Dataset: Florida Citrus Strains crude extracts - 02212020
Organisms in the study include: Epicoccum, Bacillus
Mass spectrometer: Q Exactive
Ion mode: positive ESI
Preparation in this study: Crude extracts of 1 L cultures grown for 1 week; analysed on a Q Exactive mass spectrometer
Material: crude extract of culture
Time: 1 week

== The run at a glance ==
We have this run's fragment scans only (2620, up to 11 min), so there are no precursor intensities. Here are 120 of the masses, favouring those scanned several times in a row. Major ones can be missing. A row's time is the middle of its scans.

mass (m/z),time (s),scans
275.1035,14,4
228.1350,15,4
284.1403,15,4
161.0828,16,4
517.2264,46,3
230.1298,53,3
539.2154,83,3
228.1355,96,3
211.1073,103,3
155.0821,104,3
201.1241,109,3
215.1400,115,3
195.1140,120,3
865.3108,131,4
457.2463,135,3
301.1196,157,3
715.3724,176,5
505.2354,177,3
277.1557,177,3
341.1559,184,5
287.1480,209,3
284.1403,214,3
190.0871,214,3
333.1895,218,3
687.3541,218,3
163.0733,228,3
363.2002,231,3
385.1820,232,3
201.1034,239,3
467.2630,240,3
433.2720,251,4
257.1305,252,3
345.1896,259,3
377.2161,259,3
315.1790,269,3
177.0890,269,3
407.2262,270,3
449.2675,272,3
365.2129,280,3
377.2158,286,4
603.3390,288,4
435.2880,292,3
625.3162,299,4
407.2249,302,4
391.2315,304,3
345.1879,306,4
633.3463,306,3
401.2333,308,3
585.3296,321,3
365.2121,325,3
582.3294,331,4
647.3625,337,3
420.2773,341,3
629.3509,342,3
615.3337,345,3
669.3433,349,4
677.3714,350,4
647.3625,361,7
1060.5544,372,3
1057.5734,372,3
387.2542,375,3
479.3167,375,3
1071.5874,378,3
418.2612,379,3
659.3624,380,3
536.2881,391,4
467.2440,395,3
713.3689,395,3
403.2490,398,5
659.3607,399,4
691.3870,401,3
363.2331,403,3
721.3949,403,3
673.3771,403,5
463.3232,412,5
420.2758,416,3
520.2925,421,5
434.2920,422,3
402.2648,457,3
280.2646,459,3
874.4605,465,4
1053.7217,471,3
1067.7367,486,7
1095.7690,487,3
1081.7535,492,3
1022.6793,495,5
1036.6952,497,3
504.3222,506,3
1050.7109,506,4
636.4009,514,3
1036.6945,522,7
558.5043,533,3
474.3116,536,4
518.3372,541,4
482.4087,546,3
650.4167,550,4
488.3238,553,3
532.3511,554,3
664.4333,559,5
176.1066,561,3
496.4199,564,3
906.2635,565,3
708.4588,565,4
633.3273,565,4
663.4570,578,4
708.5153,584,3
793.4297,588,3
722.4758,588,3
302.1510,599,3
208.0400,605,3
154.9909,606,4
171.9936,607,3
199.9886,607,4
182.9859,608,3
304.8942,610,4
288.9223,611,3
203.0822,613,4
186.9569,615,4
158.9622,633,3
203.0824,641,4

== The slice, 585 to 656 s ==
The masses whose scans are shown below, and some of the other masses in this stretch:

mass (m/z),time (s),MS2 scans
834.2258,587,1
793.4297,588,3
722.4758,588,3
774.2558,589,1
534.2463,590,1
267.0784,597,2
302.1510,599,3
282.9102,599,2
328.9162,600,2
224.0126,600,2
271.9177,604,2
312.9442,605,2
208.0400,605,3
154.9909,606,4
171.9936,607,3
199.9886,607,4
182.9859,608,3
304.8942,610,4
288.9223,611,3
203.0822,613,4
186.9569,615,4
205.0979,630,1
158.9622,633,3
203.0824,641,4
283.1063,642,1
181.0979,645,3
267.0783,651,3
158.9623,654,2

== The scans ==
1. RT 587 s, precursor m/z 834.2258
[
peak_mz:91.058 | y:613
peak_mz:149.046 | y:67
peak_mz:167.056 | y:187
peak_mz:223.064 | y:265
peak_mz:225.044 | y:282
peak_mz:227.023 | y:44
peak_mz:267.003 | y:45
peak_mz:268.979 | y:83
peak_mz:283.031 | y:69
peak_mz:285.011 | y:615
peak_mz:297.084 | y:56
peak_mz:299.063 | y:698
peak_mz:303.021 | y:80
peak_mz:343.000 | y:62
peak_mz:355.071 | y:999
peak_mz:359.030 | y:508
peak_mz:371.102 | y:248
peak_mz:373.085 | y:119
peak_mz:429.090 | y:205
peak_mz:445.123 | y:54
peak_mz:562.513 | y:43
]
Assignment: Reads as siloxane background ion. Confidence 0.95.

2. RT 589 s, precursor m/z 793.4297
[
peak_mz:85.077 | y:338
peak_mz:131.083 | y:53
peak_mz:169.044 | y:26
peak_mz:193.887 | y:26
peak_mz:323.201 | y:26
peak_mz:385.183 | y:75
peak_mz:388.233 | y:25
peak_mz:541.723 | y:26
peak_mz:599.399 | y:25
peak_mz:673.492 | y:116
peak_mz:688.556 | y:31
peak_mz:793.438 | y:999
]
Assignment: Small ions: 131.083 C5H11N2O2+, 85.077 C4H9N2+.

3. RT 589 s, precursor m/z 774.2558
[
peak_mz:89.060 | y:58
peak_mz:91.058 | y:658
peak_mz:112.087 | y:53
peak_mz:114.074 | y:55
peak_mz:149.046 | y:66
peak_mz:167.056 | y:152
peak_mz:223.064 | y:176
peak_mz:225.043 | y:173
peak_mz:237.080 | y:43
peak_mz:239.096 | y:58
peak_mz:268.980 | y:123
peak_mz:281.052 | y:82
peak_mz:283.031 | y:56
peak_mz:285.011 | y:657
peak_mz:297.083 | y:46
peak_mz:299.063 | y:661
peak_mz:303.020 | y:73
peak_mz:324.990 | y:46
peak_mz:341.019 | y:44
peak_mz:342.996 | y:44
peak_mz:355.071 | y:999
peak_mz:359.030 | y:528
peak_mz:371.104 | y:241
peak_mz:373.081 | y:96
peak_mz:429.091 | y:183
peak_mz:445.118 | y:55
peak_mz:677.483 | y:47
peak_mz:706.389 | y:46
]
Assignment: Reads as siloxane background ion. Confidence 0.95.

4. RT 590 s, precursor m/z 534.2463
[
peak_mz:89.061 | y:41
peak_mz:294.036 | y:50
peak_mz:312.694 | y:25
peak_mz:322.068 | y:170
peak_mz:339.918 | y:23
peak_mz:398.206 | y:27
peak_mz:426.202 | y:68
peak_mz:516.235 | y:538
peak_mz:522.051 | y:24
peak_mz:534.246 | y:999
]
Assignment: Mass differences fit H2O to 516.235. Small ions: 89.061 C4H9O2+. Formula candidates: C26H36N3O9+ 0.44.

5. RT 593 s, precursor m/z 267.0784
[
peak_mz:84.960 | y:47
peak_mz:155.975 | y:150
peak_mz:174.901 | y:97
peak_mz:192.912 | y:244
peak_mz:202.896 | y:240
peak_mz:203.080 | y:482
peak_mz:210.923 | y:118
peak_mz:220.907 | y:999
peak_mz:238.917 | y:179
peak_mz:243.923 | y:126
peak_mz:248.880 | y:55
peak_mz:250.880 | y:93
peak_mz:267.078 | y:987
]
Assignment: The ion is C10H16N2NaO3S+. Another ion of the same compound would help confirm this. Much of the strong signal is not assigned to this ion.

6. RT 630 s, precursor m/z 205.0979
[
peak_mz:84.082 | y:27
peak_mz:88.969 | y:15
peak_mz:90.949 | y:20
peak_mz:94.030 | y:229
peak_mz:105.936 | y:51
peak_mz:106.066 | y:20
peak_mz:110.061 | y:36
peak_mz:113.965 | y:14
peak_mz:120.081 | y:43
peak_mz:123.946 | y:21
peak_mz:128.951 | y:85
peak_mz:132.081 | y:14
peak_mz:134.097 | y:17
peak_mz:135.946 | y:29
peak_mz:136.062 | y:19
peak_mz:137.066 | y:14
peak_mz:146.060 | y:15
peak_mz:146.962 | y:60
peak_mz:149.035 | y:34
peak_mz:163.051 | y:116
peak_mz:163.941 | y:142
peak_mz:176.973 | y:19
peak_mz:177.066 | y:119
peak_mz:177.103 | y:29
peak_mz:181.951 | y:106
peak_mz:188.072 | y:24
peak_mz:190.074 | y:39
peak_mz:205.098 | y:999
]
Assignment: Mass differences fit CO to 177.103, C2H4 to 177.066, C3H6 to 163.051, C4H8 to 149.035. Best ion formula, uncertain: C11H13N2O2+. Confidence 0.74.

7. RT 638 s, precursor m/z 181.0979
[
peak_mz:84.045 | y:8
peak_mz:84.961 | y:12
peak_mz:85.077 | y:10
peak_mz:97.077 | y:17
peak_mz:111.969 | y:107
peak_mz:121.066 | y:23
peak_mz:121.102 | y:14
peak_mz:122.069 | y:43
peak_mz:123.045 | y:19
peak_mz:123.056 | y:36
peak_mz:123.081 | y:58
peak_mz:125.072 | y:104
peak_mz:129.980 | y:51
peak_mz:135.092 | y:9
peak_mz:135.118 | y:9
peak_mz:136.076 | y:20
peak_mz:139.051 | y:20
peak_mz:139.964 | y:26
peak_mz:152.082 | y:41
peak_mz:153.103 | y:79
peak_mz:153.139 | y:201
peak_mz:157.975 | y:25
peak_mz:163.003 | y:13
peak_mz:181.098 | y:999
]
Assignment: Mass differences fit CO to 153.103, CH3NO to 136.076. Best ion formula, uncertain: C9H13N2O2+. This spectrum alone may not be enough to confirm it.

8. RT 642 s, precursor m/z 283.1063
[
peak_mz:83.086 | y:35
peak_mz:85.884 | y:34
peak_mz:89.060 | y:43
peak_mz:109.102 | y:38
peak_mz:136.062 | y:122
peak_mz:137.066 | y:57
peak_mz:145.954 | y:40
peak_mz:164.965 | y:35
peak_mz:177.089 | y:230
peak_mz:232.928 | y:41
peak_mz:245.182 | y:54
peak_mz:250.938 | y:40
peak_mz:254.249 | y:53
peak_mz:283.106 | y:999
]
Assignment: Assigned product ions: 109.102 C8H13+, 83.086 C6H11+. Best ion formula, uncertain: C14H16N2NaO3+.

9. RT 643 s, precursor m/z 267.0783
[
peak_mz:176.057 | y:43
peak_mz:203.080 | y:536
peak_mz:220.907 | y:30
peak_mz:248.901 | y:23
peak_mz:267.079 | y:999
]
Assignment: Best ion formula, uncertain: C10H16N2NaO3S+. Confidence 0.66.
Candidates for C10H16N2O3S [M+Na]+, with the chance of each:
- Cyclo(L-Pro-OMet), C[S+]([O-])CCC1NC(=O)C2CCCN2C1=O: 0.25
- not listed: 0.75

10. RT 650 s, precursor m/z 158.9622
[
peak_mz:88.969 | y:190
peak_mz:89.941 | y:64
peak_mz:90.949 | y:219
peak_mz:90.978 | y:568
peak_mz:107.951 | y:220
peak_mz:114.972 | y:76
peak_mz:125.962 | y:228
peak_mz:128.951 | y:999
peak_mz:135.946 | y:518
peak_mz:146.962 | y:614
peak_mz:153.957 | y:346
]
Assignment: Reads as salt cluster ion. Confidence 0.80.

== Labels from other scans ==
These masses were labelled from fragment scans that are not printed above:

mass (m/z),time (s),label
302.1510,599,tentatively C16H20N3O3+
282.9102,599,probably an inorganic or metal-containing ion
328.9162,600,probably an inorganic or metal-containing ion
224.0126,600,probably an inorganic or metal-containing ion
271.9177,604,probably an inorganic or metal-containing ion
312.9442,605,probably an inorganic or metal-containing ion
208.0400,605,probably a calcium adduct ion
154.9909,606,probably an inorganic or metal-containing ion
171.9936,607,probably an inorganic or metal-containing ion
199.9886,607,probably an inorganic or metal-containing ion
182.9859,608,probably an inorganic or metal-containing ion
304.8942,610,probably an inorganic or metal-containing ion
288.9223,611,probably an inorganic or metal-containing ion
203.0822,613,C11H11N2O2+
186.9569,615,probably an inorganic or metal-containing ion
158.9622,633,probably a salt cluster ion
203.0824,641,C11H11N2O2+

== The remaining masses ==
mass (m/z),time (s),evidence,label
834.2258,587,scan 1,probably a siloxane background ion
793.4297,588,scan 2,unknown
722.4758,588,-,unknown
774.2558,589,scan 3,probably a siloxane background ion
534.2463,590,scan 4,unknown
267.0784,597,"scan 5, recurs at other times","probably C10H16N2NaO3S+ (the spectrum may be mixed) (perhaps background, or a peak's tail)"
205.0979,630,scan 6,tentatively C11H13N2O2+
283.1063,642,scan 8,tentatively C14H16N2NaO3+
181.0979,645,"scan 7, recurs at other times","tentatively C9H13N2O2+ (perhaps background, or a peak's tail)"
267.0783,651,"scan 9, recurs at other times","tentatively C10H16N2NaO3S+ (perhaps background, or a peak's tail)"
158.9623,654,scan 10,probably a salt cluster ion